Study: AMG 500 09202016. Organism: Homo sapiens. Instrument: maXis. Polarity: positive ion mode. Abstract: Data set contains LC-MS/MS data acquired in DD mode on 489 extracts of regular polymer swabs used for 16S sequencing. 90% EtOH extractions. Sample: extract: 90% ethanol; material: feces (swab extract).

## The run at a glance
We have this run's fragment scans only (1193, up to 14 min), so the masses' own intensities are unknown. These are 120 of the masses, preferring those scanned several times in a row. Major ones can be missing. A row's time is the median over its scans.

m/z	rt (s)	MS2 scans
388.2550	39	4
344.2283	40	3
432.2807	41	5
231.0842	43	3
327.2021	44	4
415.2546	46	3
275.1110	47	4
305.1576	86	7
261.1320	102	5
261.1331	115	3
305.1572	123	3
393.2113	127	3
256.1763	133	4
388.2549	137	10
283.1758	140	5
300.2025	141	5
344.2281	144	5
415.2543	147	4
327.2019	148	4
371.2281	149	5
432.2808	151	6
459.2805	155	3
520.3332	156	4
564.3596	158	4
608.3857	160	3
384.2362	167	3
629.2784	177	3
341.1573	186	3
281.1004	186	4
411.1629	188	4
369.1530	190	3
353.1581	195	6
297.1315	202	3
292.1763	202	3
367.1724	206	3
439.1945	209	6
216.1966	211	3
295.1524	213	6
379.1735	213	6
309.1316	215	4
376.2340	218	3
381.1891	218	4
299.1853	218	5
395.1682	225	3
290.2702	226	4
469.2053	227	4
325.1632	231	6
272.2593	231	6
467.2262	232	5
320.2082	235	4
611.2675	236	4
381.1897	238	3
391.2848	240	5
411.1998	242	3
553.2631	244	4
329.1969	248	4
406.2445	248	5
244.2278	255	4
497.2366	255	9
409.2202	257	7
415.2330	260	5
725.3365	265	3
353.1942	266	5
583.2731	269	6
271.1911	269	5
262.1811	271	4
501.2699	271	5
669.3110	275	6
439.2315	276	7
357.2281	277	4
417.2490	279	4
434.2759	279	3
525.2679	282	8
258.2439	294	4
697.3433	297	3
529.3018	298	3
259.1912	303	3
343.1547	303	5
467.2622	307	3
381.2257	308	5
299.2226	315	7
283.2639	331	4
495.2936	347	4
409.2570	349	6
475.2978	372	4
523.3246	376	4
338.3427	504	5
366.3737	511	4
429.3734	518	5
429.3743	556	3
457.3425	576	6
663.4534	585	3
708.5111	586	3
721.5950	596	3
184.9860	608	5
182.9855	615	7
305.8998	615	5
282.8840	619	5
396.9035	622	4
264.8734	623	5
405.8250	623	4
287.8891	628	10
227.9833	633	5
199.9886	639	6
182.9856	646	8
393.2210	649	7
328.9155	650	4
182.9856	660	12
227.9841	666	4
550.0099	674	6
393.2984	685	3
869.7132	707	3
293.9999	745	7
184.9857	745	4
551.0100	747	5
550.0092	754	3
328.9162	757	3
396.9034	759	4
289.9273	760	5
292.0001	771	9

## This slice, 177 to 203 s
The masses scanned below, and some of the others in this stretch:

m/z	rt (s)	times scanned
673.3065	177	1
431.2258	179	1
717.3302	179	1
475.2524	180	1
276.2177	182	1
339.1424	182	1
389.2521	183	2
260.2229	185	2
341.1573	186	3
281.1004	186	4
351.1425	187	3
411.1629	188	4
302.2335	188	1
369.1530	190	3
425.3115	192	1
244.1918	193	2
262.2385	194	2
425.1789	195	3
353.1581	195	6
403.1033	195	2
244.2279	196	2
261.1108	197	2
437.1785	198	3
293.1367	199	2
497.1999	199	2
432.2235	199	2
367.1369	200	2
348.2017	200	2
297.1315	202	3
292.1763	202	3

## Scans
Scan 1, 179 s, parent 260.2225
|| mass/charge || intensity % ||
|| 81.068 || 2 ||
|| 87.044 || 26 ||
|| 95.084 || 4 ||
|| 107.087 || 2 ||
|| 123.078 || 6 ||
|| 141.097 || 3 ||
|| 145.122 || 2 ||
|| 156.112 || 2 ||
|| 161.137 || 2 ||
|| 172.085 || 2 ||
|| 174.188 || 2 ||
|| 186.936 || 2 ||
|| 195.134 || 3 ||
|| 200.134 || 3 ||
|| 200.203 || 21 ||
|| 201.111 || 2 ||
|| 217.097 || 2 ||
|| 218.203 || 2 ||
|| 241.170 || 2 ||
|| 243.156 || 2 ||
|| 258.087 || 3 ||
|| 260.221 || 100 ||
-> Ion formula probably C14H30NO3+.

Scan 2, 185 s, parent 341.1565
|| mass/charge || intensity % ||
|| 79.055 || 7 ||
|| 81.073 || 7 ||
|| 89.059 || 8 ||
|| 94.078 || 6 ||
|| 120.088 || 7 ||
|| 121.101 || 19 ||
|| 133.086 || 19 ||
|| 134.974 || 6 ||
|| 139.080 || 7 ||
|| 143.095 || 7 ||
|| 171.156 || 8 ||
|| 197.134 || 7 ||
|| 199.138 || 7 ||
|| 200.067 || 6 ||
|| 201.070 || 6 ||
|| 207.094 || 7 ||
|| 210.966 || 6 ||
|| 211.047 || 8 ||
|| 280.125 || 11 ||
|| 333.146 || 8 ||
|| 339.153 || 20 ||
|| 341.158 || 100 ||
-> Ion formula probably C15H26NaO7+. The call may need more than this one scan.

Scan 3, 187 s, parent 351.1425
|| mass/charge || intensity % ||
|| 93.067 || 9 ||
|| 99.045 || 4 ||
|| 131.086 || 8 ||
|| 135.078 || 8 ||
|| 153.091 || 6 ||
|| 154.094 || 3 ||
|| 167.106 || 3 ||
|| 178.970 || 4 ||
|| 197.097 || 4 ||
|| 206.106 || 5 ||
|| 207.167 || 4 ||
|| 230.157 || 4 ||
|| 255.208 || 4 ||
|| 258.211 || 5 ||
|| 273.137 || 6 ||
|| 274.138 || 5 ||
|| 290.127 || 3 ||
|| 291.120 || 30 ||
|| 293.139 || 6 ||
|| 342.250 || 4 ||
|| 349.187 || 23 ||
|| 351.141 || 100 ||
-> Ion formula probably C16H24NaO7+. This scan alone may not settle the call.
Peaks: 99.045: C5H7O2+; 131.086: C10H11+; 135.078: C7H12NaO+; 153.091: C9H13O2+; 167.106: C10H15O2+; 197.097: C14H13O+; 291.120: C14H20NaO5+; 293.139: C16H21O5+; 351.141: C16H24NaO7+ (precursor)

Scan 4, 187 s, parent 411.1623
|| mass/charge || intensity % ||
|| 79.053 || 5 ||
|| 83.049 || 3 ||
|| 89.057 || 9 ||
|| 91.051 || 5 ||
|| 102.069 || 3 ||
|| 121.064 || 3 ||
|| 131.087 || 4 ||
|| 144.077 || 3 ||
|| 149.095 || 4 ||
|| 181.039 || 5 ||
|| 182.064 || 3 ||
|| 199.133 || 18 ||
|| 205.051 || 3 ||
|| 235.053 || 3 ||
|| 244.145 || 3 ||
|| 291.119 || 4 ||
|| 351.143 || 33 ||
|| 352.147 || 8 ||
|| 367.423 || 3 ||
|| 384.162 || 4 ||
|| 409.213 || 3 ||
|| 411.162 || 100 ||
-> Ion formula probably C18H28NaO9+. This scan alone may not settle the call.
Peaks: 83.049: C5H7O+; 121.064: C8H9O+; 199.133: C11H19O3+; 291.119: C14H20NaO5+; 411.162: C18H28NaO9+ (precursor)

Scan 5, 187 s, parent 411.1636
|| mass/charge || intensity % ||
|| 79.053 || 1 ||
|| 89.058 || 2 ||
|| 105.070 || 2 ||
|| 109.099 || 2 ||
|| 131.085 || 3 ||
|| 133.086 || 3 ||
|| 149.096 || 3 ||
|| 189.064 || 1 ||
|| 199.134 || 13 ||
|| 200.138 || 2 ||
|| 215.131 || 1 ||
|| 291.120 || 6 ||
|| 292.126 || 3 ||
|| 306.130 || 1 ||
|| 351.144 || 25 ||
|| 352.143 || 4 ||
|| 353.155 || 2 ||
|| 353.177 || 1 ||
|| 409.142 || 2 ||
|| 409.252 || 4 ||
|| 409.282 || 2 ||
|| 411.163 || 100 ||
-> Ion formula probably C18H28NaO9+. This scan alone may not settle the call.
Peaks: 105.070: C8H9+; 131.085: C10H11+; 133.086: C6H13O3+; 149.096: C10H13O+; 199.134: C11H19O3+; 291.120: C14H20NaO5+; 353.155: C16H26NaO7+; 411.163: C18H28NaO9+ (precursor)

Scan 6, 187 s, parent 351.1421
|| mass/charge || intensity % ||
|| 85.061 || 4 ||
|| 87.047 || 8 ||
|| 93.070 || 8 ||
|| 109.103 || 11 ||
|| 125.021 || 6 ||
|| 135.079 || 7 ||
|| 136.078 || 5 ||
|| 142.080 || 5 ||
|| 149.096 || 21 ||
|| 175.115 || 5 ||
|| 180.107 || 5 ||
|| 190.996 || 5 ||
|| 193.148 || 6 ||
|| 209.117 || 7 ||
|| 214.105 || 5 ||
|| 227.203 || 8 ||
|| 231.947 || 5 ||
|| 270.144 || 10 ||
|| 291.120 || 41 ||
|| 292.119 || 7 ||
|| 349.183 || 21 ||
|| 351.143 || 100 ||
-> Ion formula probably C16H24NaO7+.

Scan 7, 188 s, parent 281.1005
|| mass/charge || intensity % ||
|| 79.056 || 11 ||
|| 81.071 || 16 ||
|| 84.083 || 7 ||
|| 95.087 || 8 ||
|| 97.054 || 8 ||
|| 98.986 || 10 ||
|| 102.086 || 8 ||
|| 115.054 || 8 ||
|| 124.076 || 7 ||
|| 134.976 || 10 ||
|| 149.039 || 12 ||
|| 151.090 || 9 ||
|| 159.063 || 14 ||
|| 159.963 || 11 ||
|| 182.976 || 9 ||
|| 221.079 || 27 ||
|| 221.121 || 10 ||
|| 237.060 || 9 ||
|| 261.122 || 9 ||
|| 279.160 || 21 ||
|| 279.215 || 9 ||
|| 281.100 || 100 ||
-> Neutral losses: C2H4O2 to 221.079. Low-mass fragments fit 124.076 C7H10NO+, 115.054 C9H7+.

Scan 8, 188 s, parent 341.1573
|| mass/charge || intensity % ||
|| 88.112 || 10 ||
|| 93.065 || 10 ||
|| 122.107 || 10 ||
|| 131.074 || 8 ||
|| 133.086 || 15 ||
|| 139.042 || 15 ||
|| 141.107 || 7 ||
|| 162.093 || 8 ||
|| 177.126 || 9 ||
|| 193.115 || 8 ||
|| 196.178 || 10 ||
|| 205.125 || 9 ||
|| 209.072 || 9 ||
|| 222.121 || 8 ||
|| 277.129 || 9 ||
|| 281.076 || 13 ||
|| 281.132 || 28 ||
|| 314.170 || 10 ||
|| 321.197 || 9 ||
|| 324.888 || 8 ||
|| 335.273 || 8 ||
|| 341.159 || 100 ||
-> Low-mass fragments fit 88.112 C5H14N+.

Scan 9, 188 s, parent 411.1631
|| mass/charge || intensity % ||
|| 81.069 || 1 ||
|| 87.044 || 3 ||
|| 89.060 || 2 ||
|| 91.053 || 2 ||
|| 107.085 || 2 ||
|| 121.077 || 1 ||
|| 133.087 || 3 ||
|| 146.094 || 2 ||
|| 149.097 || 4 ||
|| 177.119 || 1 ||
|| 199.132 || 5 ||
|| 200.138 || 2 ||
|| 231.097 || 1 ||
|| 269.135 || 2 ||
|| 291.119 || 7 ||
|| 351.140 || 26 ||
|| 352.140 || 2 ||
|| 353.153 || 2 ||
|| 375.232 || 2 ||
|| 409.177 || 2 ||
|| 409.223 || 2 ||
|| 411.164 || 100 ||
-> Ion formula probably C18H28NaO9+. This scan alone may not settle the call.
Peaks: 81.069: C6H9+; 87.044: C4H7O2+; 89.060: C4H9O2+; 107.085: C8H11+; 149.097: C10H13O+; 199.132: C11H19O3+; 269.135: C12H22NaO5+; 291.119: C14H20NaO5+; 351.140: C16H24NaO7+; 411.164: C18H28NaO9+ (precursor)

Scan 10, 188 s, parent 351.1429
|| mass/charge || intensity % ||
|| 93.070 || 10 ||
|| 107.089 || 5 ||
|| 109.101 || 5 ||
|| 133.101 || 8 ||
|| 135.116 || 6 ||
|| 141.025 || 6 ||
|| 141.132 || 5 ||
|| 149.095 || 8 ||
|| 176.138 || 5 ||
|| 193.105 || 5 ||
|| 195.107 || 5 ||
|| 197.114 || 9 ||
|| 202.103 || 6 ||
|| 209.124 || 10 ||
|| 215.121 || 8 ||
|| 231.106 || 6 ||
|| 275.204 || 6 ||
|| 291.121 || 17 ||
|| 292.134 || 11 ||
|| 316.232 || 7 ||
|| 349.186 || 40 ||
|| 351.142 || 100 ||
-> Ion formula probably C16H24NaO7+. This scan alone may not settle the call.

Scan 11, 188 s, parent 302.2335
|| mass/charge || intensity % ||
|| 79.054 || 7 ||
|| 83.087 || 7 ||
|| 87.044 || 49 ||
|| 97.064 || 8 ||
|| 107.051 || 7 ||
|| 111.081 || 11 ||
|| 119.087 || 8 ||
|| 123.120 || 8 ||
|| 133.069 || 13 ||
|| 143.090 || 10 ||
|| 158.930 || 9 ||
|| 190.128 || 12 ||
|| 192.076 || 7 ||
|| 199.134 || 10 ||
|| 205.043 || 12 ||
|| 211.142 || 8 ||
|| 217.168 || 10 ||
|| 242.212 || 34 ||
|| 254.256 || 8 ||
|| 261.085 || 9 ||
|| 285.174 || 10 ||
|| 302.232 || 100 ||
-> Ion formula probably C16H32NO4+.

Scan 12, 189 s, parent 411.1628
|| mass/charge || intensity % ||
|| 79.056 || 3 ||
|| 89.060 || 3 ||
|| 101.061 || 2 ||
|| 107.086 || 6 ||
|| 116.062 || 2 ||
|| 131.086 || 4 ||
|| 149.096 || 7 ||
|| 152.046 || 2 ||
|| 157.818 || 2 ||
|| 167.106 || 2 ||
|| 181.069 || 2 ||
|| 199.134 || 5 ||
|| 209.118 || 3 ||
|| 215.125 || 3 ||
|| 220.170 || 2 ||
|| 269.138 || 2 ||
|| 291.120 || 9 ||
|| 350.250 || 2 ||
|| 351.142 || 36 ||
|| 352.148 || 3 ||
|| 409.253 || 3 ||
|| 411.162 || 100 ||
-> Ion formula probably C18H28NaO9+.
Peaks: 89.060: C4H9O2+; 107.086: C8H11+; 131.086: C10H11+; 149.096: C10H13O+; 167.106: C10H15O2+; 199.134: C11H19O3+; 209.118: C12H17O3+; 215.125: C9H20NaO4+; 269.138: C14H21O5+; 291.120: C14H20NaO5+; 351.142: C16H24NaO7+; 411.162: C18H28NaO9+ (precursor)

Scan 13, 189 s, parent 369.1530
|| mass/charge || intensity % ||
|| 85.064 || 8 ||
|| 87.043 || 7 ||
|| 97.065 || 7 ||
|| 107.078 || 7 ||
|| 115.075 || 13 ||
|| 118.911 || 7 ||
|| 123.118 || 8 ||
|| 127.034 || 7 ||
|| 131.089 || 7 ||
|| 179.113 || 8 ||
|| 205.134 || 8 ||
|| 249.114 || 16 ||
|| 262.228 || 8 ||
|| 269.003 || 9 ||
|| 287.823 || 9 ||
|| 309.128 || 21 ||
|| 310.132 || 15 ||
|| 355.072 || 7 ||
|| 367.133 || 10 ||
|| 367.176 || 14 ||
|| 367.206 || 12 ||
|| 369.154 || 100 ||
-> Ion formula probably C16H26NaO8+. This scan alone may not settle the call.

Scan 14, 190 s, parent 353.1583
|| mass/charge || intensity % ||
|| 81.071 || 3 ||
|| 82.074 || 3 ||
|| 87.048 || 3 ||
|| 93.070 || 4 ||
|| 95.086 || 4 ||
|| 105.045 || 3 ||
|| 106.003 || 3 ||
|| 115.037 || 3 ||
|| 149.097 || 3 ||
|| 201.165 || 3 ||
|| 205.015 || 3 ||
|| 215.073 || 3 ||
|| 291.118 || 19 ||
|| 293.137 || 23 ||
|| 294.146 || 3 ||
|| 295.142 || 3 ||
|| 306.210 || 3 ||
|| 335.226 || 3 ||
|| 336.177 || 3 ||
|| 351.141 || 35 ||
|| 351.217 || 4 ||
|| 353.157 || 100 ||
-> Ion formula probably C16H26NaO7+. This scan alone may not settle the call.

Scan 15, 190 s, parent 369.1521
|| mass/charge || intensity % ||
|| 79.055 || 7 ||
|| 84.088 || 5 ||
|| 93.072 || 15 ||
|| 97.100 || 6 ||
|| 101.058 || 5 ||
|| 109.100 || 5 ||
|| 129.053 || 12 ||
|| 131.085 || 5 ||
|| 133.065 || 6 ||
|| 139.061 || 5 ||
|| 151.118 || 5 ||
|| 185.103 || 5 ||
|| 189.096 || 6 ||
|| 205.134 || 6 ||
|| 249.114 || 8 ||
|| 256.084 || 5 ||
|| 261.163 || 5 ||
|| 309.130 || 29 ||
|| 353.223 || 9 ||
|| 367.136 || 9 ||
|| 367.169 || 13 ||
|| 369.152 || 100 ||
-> Ion formula probably C16H26NaO8+.

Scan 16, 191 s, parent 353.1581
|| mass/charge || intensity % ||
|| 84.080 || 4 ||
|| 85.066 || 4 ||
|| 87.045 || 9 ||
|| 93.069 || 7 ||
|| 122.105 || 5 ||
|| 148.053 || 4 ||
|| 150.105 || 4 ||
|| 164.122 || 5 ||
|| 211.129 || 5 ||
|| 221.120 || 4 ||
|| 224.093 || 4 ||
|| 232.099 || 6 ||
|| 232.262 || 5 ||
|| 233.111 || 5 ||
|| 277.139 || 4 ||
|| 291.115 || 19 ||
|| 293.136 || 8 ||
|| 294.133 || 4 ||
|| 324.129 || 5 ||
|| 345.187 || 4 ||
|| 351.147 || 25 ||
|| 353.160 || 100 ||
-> Neutral losses: C2H4O2 to 293.136. Low-mass fragments fit 93.069 C7H9+, 87.045 C4H7O2+, 85.066 C5H9O+, 84.080 C5H10N+.

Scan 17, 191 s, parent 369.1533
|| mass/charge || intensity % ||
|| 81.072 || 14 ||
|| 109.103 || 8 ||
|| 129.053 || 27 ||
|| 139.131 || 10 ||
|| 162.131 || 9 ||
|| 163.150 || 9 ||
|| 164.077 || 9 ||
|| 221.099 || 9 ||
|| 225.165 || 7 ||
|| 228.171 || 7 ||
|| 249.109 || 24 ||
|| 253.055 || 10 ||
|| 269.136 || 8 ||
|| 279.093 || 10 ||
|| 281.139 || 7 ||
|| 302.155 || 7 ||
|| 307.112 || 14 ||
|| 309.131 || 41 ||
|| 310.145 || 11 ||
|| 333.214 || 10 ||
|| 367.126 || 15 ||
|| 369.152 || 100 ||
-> Ion formula probably C16H26NaO8+. This scan alone may not settle the call.

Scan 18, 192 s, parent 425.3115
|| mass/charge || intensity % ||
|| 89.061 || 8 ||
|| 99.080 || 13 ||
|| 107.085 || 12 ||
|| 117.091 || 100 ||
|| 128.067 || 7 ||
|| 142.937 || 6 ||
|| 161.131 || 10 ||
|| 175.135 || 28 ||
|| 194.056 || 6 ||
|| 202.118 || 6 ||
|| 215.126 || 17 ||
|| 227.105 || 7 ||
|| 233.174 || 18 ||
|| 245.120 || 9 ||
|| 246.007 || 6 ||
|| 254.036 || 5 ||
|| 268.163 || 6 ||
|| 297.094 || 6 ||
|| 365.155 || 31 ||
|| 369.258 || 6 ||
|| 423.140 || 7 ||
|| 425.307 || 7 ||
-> [M+H]+ of C21H44O8; best candidate, uncertain: PPG (7), CC(O)COC(C)COC(C)COC(C)COC(C)COC(C)COC(C)CO. Class: Organooxygen compounds.
Peaks: 89.061: C4H9O2+; 99.080: C6H11O+; 107.085: C8H11+; 117.091: C6H13O2+; 233.174: C12H25O4+; 425.307: C21H45O8+ (precursor)
Structure candidates for C21H44O8 [M+H]+, most likely first: PPG (7), CC(O)COC(C)COC(C)COC(C)COC(C)COC(C)COC(C)CO 52%; CC(O)COCC(C)OCC(C)OCC(C)OCC(C)OCC(C)OCC(C)O 10%; something else 38%

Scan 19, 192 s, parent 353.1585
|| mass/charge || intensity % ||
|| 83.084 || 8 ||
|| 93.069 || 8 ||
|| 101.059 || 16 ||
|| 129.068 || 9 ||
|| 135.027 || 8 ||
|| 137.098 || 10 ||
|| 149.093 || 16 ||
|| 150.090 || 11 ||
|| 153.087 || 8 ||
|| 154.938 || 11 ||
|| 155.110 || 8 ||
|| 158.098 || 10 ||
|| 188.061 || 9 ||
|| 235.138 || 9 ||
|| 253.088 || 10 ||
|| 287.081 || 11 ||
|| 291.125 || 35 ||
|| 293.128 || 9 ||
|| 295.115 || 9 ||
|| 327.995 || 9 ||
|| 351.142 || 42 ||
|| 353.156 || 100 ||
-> Ion formula probably C16H26NaO7+. This scan alone may not settle the call.

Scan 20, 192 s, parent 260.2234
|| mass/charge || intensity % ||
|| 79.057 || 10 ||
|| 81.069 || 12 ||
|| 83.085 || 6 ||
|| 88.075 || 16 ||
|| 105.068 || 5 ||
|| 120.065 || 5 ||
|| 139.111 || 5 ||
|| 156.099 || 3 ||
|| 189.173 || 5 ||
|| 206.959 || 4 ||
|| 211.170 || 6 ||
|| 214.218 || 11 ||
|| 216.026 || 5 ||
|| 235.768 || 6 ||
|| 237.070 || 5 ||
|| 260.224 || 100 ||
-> Likely CCCCCCCCCCNC(C(=O)O)C(C)O or a close isomer (C14H29NO3, [M+H]+). This scan alone may not settle the call.
Peaks: 81.069: C6H9+; 83.085: C6H11+; 88.075: C4H10NO+; 120.065: C4H10NO3+; 211.170: C13H23O2+; 214.218: C13H28NO+; 260.224: C14H30NO3+ (precursor)

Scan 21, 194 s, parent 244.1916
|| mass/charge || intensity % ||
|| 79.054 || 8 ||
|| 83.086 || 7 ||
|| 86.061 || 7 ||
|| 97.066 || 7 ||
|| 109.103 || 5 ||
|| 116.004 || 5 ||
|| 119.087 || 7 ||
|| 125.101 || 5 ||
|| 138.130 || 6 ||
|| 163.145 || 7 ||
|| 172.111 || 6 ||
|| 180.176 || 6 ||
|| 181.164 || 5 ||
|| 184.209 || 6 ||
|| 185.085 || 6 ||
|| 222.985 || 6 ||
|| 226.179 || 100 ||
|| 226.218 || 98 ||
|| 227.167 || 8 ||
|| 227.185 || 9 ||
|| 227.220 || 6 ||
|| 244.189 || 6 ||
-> [M+H]+ of C13H25NO3; a weak lead is N-Undecanoylglycine, CCCCCCCCCCC(=O)NCC(=O)O or something close to it. This scan alone may not settle the call.
Peaks: 79.054: C6H7+; 83.086: C6H11+; 86.061: C4H8NO+; 180.176: C12H22N+; 226.179: C13H24NO2+; 244.189: C13H26NO3+ (precursor)
Structure candidates for C13H25NO3 [M+H]+, most likely first: N-Undecanoylglycine, CCCCCCCCCCC(=O)NCC(=O)O 46%; something else 54%

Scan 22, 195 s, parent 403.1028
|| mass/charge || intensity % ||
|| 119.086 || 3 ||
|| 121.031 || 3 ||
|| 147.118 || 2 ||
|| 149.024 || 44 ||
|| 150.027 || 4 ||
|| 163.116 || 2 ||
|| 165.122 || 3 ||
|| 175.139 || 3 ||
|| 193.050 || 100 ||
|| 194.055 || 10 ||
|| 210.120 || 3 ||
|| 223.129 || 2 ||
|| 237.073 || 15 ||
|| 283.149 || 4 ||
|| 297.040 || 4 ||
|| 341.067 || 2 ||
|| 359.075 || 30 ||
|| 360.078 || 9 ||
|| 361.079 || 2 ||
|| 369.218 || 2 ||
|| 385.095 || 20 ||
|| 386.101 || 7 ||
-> [M+H]+ of C20H18O9; best candidate, uncertain: O=C(O)c1ccc(C(=O)OCCOC(=O)c2ccc(C(=O)OCCO)cc2)cc1. Class: Benzene and substituted derivatives.
Peaks: 149.024: C8H5O3+; 193.050: C10H9O4+; 297.040: C16H9O6+; 359.075: C18H15O8+
Structure candidates for C20H18O9 [M+H]+, most likely first: O=C(O)c1ccc(C(=O)OCCOC(=O)c2ccc(C(=O)OCCO)cc2)cc1 53%; O=C(O)c1ccc(C(=O)OCCOCCOC(=O)c2ccc(C(=O)O)cc2)cc1 3%; something else 44%

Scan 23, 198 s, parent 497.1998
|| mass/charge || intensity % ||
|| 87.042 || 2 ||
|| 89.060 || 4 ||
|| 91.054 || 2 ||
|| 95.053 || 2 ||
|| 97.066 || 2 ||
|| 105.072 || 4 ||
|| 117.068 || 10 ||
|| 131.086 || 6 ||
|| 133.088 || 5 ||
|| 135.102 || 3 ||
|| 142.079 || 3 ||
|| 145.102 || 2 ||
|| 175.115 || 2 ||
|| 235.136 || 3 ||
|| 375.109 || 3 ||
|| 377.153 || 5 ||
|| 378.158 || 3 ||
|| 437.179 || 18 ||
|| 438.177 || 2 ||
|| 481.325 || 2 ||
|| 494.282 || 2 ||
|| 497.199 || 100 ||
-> Ion formula probably C22H34NaO11+.
Peaks: 89.060: C4H9O2+; 91.054: C7H7+; 131.086: C10H11+; 135.102: C6H15O3+; 145.102: C11H13+; 437.179: C20H30NaO9+; 497.199: C22H34NaO11+ (precursor)

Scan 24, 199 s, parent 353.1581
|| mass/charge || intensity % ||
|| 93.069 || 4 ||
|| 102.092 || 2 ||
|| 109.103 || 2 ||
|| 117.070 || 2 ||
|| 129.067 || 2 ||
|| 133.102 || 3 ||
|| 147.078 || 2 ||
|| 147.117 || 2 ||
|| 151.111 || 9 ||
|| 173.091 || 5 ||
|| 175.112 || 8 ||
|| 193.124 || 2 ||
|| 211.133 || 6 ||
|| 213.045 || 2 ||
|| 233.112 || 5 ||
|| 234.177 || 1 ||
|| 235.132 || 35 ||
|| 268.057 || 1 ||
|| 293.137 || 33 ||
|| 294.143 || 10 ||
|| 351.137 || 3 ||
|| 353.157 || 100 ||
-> C16H26NaO7+; most likely C16H26O7 as [M+Na]+. No structure assigned.
Peaks: 93.069: C7H9+; 117.070: C9H9+; 133.102: C10H13+; 147.078: C8H12NaO+; 147.117: C11H15+; 175.112: C12H15O+; 211.133: C12H19O3+; 293.137: C14H22NaO5+; 353.157: C16H26NaO7+ (precursor)

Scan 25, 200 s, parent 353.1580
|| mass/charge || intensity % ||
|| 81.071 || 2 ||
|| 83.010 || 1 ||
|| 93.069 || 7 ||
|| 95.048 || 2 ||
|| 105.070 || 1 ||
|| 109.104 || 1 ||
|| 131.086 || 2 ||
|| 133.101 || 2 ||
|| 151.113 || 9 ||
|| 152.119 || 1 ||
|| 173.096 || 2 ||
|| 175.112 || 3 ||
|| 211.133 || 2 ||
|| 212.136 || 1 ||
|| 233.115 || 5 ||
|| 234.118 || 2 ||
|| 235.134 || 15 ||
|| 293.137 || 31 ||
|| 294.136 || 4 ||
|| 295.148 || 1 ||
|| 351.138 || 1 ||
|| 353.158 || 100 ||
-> C16H26NaO7+; most likely C16H26O7 as [M+Na]+. No structure assigned.
Peaks: 93.069: C7H9+; 131.086: C10H11+; 133.101: C10H13+; 151.113: C10H15O+; 173.096: C12H13O+; 175.112: C12H15O+; 211.133: C12H19O3+; 233.115: C12H18NaO3+; 235.134: C14H19O3+; 293.137: C14H22NaO5+; 353.158: C16H26NaO7+ (precursor)

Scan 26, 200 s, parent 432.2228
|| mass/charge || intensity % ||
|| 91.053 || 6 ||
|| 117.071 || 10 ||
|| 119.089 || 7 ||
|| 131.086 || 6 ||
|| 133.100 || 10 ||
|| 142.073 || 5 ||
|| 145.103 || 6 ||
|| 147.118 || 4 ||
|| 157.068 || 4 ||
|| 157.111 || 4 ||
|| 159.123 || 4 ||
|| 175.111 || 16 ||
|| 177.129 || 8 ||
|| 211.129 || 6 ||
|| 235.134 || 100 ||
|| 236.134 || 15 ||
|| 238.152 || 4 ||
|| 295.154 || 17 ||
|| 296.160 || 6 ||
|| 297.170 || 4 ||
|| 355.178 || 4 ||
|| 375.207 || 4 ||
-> C20H34NO9+; most likely C20H30O9 as [M+NH4]+. No structure assigned. Class: Carboxylic acids and derivatives. Another ion of the same compound would help confirm this.
Peaks: 91.053: C7H7+; 117.071: C9H9+; 131.086: C10H11+; 147.118: C11H15+; 235.134: C14H19O3+; 295.154: C16H23O5+

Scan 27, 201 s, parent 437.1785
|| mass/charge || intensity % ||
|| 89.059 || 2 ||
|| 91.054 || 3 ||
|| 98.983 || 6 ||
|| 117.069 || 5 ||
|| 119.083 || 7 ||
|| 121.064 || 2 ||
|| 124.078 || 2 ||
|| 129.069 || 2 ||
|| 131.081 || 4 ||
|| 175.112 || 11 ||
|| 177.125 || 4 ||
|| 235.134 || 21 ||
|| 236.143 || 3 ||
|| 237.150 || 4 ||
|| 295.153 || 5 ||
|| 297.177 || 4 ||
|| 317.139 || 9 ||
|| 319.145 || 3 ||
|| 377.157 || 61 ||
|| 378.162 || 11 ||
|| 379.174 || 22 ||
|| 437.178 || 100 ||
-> Comes out with scan 26, and together they fit one molecule, C20H30O9, as [M+NH4]+ there and [M+Na]+ here. The ion is then C20H30NaO9+.
Peaks: 91.054: C7H7+; 117.069: C9H9+; 175.112: C12H15O+; 177.125: C10H18NaO+; 235.134: C14H19O3+; 237.150: C14H21O3+; 317.139: C18H21O5+; 377.157: C18H26NaO7+; 437.178: C20H30NaO9+ (precursor)
Structure candidates for C20H30O9 [M+Na]+, most likely first: C=C(CCOC(C)=O)CC1CC(OC(C)=O)C(OC(C)=O)C(CCOC(C)=O)O1 11%; CC(=O)OC(C)CC(CC(CC1CC2CC(CC(=O)O2)O1)OC(C)=O)OC(C)=O (in silico) 9%; CC(=O)OC(C)CC(CC(CC1CC(OC(C)=O)C=CO1)OC(C)=O)OC(C)=O (in silico) 5%; C=CC(CC(COC(C)=O)OC(C)=O)OC(C=C)CC(COC(C)=O)OC(C)=O 4%; something else 71%

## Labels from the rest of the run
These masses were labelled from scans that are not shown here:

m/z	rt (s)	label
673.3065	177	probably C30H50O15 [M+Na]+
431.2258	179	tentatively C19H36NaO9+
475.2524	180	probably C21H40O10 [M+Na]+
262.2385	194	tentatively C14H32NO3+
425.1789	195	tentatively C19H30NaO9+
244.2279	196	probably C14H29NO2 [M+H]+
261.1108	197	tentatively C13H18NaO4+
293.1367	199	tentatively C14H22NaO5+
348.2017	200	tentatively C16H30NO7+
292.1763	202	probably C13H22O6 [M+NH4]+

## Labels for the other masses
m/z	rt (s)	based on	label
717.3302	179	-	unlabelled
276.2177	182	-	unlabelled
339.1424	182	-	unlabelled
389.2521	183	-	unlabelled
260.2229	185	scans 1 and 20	likely CCCCCCCCCCNC(C(=O)O)C(C)O or an isomer, C14H29NO3 [M+H]+
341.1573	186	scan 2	tentatively C15H26NaO7+
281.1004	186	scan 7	unlabelled
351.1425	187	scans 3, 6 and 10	tentatively C16H24NaO7+
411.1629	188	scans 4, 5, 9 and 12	tentatively C18H28NaO9+
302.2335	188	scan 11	tentatively C16H32NO4+
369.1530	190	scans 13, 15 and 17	tentatively C16H26NaO8+
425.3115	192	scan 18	tentatively PPG (7), C21H44O8 [M+H]+, usually a lab contaminant
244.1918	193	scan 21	tentatively N-Undecanoylglycine or an isomer, C13H25NO3 [M+H]+
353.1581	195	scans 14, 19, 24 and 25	probably C16H26O7 [M+Na]+
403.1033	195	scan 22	tentatively O=C(O)c1ccc(C(=O)OCCOC(=O)c2ccc(C(=O)OCCO)cc2)cc1, C20H18O9 [M+H]+, usually a lab contaminant
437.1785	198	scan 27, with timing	probably [M+Na]+ of the molecule that gives 432.2235 (C20H30O9)
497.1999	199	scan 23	tentatively C22H34NaO11+
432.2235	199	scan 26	probably C20H30O9 [M+NH4]+
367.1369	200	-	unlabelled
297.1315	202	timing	probably [M+Na]+ of the molecule that gives 292.1763 (C13H22O6)

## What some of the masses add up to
- At 199 s, 2 masses probably come from one molecule, C20H30O9: 432.2235 [M+NH4]+ and 437.1785 [M+Na]+.
- At 202 s, 2 masses probably come from one molecule, C13H22O6: 292.1763 [M+NH4]+ and 297.1315 [M+Na]+.